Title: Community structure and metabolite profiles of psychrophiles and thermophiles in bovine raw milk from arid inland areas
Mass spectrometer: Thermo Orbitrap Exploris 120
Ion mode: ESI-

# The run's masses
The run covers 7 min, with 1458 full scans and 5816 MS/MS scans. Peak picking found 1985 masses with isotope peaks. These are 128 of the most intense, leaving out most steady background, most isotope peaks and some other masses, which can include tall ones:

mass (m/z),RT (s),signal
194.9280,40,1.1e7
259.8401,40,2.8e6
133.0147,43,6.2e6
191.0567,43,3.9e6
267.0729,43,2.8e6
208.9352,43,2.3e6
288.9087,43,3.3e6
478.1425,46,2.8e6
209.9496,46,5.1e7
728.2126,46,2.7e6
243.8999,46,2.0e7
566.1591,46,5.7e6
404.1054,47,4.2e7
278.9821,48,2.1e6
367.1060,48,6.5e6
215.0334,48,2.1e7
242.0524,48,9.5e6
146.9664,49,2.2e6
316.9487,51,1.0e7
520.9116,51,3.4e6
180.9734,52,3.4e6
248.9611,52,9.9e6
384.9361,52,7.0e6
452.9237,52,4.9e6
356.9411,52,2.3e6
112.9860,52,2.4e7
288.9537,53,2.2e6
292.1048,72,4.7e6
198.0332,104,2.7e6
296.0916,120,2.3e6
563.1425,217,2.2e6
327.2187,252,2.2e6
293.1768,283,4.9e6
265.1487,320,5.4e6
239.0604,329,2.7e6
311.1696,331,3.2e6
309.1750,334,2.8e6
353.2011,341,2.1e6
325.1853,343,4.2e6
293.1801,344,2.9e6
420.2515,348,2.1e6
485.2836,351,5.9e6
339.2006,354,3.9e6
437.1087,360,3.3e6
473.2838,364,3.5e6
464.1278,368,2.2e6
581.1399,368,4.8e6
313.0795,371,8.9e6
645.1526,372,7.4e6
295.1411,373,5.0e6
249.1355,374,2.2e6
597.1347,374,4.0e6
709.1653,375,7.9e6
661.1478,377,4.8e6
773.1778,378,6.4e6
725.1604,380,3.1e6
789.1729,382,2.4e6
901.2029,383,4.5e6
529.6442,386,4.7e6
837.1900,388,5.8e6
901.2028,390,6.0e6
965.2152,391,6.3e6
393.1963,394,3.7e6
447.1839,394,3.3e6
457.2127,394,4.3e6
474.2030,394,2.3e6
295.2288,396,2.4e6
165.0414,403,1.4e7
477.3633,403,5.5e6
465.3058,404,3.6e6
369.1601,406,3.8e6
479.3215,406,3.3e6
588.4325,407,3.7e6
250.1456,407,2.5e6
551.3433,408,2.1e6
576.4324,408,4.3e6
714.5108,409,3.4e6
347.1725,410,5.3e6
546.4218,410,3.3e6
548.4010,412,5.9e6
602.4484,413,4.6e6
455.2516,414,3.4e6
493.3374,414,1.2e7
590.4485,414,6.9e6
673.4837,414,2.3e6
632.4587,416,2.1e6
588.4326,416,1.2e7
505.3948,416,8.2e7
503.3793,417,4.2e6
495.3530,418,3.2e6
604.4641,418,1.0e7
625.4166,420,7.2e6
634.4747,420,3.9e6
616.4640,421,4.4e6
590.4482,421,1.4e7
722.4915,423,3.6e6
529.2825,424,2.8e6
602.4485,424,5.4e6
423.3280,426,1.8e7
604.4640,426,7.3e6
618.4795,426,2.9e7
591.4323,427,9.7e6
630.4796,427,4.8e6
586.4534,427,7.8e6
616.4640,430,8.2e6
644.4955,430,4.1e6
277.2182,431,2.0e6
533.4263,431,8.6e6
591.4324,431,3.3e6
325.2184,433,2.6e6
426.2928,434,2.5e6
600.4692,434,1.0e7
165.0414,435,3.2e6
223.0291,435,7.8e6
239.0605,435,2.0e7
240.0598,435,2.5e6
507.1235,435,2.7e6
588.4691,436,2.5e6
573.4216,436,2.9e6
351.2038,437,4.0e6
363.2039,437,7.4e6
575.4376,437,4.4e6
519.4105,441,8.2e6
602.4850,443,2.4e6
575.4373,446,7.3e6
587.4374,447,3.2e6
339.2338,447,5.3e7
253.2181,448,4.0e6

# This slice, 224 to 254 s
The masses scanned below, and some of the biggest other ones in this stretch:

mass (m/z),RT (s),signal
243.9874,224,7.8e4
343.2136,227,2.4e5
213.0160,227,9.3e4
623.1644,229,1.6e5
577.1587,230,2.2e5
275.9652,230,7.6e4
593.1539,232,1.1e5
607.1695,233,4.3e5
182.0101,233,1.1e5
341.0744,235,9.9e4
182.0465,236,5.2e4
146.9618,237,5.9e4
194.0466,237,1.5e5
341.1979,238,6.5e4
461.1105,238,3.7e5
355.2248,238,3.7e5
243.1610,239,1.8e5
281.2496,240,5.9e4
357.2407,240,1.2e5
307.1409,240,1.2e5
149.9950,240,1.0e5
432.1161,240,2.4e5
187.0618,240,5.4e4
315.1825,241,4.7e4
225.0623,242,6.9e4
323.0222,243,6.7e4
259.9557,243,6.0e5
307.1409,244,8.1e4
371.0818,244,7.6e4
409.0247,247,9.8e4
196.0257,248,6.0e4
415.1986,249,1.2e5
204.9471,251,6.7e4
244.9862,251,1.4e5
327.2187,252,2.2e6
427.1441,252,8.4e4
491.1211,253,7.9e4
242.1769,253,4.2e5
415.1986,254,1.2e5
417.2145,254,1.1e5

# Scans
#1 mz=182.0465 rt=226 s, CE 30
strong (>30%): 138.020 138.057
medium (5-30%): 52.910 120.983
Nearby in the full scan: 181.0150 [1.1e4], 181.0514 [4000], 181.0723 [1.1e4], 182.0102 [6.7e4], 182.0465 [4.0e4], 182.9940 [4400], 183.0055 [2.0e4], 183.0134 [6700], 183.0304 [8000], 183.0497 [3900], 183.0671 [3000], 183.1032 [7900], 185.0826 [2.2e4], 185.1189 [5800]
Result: Likely formula C8H9NO4 ([M-H]-, ion C8H8NO4-). (p = 0.91).
Assigned peaks: 138.057: C7H8NO2- (CO2 lost) | 138.020: C6H4NO3- (C2H4O lost)

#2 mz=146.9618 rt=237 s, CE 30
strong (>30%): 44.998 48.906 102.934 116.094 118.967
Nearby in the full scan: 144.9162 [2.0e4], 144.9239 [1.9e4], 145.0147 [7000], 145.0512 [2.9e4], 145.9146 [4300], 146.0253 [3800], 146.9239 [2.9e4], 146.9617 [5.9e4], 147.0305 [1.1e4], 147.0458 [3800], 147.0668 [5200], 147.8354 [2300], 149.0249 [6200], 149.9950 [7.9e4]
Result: Likely inorganic or metal-containing ion. (p = 0.65)

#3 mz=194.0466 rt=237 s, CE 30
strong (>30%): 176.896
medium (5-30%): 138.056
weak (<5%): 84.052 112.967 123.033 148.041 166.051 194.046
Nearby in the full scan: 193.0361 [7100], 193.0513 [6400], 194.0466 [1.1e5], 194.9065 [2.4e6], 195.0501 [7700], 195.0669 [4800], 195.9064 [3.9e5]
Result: The ion is C9H8NO4-. Possibly formed in the source. Some main peaks are unassigned, so the spectrum may be mixed.

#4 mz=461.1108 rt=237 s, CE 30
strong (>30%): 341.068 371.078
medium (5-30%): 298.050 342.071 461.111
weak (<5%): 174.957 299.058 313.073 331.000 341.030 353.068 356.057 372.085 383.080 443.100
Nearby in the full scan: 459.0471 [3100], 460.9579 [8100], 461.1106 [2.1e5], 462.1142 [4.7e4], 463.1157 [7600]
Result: Likely formula C22H22O11 ([M-H]-, ion C22H21O11-). (p = 1.00). Class: Flavonoids.
Assigned peaks: 461.111: C22H21O11- (precursor) | 371.078: C19H15O8- (C3H6O3 lost) | 341.068: C18H13O7-
Ranked candidates for C22H22O11 [M-H]-: Isoscoparin, COc1cc(-c2cc(=O)c3c(O)c(C4OC(CO)C(O)C(O)C4O)c(O)cc3o2)ccc1O, p=0.07 | Scoparin, COc1cc(-c2cc(=O)c3c(O)cc(O)c(C4OC(CO)C(O)C(O)C4O)c3o2)ccc1O, p=0.03 | not listed, p=0.90

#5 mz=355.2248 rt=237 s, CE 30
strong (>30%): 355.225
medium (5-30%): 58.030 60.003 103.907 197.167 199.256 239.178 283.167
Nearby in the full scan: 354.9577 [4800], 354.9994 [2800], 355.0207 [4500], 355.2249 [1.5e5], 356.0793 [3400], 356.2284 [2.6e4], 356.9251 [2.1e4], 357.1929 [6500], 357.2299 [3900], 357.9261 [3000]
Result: Ion formula probably C18H31N2O5-. (p = 0.51).
Assigned peaks: 355.225: C18H31N2O5- (precursor) | 283.167: C14H23N2O4- (C4H8O lost) | 239.178: C13H23N2O2- | 197.167: C11H21N2O- | 58.030: C2H4NO-
Ranked candidates for C18H32N2O5 [M-H]-: CCCCCCCC1N(CCOCCC(=O)O)C=CN1CCC(=O)O, p=0.12 | not listed, p=0.88

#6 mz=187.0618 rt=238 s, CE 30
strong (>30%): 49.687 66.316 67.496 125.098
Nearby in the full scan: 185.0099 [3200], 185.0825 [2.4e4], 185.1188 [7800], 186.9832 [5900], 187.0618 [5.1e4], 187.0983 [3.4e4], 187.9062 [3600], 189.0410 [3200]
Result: The ion is C8H11O5-. This scan alone may not settle the call. Some main peaks are unassigned, so the spectrum may be mixed.

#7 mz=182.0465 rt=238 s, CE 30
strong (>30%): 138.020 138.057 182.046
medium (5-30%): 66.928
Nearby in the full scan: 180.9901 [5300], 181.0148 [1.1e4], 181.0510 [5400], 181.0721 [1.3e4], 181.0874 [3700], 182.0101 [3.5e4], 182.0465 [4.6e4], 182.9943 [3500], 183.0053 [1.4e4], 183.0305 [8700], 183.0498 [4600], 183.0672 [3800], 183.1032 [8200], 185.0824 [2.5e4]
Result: Likely formula C8H9NO4 ([M-H]-, ion C8H8NO4-). (p = 0.95).
Assigned peaks: 182.046: C8H8NO4- (precursor) | 138.057: C7H8NO2- (CO2 lost) | 138.020: C6H4NO3- (C2H4O lost)
Ranked candidates for C8H9NO4 [M-H]-: Dihydroxyphenylglycine, NC(C(=O)O)c1cc(O)cc(O)c1, p=0.37 | not listed, p=0.63

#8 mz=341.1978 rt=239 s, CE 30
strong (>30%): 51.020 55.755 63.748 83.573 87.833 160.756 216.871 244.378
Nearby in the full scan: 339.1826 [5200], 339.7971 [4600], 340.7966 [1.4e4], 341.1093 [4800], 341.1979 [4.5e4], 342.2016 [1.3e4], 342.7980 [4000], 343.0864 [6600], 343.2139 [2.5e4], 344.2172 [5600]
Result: Ion formula probably C18H29O6-. This scan alone may not settle the call. Some main peaks are unassigned, so the spectrum may be mixed.

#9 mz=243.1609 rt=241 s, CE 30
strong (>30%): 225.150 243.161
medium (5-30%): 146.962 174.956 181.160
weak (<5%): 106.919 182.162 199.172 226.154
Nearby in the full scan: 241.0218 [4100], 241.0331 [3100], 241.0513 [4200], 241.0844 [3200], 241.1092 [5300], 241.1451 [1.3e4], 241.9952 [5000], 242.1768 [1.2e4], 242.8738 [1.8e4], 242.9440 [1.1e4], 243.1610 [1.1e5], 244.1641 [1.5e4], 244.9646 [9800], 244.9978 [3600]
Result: [M-H]- of C13H24O4; probably Brassylic acid, O=C(O)CCCCCCCCCCCC(=O)O or a near isomer. (p = 0.85). Class: Fatty Acyls.
Assigned peaks: 243.161: C13H23O4- (precursor) | 225.150: C13H21O3- (H2O lost) | 181.160: C12H21O- (CH2O3 lost)

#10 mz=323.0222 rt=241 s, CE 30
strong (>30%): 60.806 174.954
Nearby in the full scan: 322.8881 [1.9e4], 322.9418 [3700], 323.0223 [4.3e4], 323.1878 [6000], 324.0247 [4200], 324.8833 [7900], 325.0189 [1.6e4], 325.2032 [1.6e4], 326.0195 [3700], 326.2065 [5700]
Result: Likely inorganic or metal-containing ion. This scan alone may not settle the call. (p = 0.78)

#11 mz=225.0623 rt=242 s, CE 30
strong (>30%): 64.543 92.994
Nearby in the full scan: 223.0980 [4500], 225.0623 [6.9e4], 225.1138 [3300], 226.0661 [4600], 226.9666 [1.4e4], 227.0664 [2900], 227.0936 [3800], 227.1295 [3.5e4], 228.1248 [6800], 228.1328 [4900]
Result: The ion is C7H13O8-. This scan alone may not settle the call. Some main peaks are unassigned, so the spectrum may be mixed.

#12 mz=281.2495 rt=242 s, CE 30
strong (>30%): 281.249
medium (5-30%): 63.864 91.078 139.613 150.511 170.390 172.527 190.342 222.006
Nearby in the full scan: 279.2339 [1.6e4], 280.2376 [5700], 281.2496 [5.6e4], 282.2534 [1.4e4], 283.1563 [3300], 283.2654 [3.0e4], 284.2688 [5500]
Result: The ion is C18H33O2-. This scan alone may not settle the call.

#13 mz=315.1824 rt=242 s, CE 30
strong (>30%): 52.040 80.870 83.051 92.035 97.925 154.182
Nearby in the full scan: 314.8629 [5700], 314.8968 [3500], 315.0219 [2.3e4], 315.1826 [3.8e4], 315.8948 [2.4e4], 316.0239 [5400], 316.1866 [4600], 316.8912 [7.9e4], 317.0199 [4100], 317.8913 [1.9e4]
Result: Ion formula probably C16H27O6-. Some main peaks are unassigned, so the spectrum may be mixed. The spectrum may be mixed.

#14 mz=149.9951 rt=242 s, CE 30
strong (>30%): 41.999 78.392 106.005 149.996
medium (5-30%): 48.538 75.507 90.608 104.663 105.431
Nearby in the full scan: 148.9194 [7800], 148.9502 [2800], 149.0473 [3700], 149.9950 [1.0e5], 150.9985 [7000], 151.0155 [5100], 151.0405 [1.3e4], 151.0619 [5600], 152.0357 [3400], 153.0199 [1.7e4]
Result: Likely formula C5HN3O3 ([M-H]-, ion C5N3O3-).

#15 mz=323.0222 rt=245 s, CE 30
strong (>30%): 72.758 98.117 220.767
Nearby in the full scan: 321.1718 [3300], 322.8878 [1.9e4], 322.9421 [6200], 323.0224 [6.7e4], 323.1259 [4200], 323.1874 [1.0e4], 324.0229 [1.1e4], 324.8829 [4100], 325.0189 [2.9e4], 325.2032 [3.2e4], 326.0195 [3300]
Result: Likely inorganic or metal-containing ion. This scan alone may not settle the call. (p = 0.78)

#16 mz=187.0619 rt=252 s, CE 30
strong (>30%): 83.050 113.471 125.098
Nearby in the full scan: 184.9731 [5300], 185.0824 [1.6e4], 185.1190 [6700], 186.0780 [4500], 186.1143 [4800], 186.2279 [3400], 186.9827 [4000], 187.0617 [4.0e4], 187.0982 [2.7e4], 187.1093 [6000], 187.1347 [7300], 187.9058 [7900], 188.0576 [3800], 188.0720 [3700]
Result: The ion is C8H11O5-. This scan alone may not settle the call. Some main peaks are unassigned, so the spectrum may be mixed. The spectrum may be mixed.

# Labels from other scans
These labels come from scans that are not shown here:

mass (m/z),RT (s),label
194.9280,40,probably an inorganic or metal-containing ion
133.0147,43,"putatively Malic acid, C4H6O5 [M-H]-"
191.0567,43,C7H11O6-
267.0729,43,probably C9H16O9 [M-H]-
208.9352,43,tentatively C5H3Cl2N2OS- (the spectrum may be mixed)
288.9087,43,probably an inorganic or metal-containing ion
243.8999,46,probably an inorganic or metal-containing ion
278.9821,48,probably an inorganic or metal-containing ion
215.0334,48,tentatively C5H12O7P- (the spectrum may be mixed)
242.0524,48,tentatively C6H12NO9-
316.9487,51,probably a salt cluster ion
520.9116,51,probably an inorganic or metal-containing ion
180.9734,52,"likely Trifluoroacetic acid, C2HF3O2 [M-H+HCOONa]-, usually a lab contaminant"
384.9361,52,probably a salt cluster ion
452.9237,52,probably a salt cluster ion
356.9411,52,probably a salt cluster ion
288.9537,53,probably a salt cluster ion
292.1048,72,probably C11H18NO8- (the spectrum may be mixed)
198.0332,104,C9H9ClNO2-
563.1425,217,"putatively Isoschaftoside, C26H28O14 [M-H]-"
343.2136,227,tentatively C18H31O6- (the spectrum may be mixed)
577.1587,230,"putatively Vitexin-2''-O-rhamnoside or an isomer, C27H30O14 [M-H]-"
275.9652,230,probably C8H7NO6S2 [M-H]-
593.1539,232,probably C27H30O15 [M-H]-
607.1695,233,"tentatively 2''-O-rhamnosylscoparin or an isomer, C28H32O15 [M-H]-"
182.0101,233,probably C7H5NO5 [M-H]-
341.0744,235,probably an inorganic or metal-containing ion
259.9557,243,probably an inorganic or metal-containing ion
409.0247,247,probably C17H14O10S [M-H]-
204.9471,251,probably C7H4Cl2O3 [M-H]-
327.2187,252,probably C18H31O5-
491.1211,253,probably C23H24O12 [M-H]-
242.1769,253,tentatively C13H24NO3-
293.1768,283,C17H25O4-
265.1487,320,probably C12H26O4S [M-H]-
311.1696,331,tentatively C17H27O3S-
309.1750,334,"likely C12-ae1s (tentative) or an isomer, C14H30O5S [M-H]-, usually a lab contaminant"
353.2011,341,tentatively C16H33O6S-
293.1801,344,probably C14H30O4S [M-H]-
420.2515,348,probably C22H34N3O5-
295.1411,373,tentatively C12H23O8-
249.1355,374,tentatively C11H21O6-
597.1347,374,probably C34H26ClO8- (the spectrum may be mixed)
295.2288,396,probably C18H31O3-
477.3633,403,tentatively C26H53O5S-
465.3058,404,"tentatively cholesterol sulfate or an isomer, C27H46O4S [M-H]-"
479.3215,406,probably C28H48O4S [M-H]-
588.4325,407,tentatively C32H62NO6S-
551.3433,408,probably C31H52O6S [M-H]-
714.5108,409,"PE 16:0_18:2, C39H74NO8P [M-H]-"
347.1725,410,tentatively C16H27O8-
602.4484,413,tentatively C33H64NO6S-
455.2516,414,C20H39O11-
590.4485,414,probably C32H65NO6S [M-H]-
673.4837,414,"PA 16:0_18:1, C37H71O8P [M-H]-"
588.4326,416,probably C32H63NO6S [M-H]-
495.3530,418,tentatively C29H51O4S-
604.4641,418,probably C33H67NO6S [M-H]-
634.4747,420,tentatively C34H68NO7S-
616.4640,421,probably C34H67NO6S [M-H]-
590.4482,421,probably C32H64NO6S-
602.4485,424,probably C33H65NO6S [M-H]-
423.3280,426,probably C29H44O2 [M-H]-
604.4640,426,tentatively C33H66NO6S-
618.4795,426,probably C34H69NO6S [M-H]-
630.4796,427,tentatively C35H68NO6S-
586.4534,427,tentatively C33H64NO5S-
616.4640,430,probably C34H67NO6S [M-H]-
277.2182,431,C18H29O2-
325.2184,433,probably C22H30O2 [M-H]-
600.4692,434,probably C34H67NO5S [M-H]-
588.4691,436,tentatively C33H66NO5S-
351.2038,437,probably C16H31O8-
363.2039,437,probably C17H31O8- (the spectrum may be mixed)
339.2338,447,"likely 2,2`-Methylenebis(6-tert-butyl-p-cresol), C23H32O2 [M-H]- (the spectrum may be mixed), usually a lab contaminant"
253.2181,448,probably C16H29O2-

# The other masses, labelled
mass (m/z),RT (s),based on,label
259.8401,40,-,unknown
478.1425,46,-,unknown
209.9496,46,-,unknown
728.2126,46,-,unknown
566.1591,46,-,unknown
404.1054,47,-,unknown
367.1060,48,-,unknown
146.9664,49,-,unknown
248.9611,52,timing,"probably [2M+Na-2H]- of the molecule that gives 180.9734 (likely Trifluoroacetic acid), usually a lab contaminant"
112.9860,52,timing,"probably [M-H]- of the molecule that gives 180.9734 (likely Trifluoroacetic acid), usually a lab contaminant"
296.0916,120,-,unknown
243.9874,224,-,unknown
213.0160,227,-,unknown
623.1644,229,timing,probably [M+HCOO]- of the molecule that gives 577.1587 (putatively Vitexin-2''-O-rhamnoside or an isomer)
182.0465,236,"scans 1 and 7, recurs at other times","probably C8H9NO4 [M-H]- (perhaps background, or a peak's tail)"
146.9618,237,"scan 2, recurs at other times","probably an inorganic or metal-containing ion (perhaps background, or a peak's tail)"
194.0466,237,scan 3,probably C9H8NO4- (the spectrum may be mixed)
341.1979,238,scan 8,tentatively C18H29O6- (the spectrum may be mixed)
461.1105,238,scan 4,probably C22H22O11 [M-H]-
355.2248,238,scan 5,tentatively C18H31N2O5-
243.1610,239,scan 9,"likely Brassylic acid or an isomer, C13H24O4 [M-H]-, usually a lab contaminant"
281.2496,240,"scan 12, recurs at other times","probably C18H33O2- (perhaps background, or a peak's tail)"
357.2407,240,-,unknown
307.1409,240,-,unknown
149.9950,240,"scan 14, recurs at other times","probably C5HN3O3 [M-H]- (perhaps background, or a peak's tail)"
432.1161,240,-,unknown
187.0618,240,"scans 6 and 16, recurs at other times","probably C8H11O5- (the spectrum may be mixed) (perhaps background, or a peak's tail)"
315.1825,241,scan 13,tentatively C16H27O6- (the spectrum may be mixed)
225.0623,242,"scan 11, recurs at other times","probably C7H13O8- (the spectrum may be mixed) (perhaps background, or a peak's tail)"
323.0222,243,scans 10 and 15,probably an inorganic or metal-containing ion
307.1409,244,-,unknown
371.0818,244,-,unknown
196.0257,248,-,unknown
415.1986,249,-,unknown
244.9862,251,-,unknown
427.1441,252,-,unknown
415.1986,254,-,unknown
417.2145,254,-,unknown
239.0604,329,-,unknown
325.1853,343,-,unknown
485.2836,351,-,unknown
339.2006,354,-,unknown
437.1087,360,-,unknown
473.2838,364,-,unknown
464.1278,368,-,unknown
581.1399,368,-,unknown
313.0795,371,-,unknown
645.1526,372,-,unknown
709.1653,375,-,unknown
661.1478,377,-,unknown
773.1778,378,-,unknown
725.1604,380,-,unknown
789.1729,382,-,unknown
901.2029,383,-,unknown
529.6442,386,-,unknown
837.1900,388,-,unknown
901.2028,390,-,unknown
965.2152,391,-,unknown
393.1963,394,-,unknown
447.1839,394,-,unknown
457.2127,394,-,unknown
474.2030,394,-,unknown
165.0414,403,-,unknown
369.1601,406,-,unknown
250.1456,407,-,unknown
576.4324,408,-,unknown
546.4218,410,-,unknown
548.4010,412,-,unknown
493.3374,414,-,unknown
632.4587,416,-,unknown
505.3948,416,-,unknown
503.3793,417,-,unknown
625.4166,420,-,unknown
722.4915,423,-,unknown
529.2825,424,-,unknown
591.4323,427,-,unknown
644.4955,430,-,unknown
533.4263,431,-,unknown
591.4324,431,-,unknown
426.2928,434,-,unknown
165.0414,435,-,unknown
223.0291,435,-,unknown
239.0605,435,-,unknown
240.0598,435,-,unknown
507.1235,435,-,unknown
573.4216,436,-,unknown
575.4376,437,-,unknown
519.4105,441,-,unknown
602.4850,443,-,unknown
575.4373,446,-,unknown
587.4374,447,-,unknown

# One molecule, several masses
- At 52 s, 3 masses probably come from one molecule, likely Trifluoroacetic acid (C2HF3O2), usually a lab contaminant: 180.9734 [M-H+HCOONa]-, 112.9860 [M-H]- and 248.9611 [2M+Na-2H]-.
- At 230 s, 2 masses probably come from one molecule, putatively Vitexin-2''-O-rhamnoside or an isomer (C27H30O14): 577.1587 [M-H]- and 623.1644 [M+HCOO]-.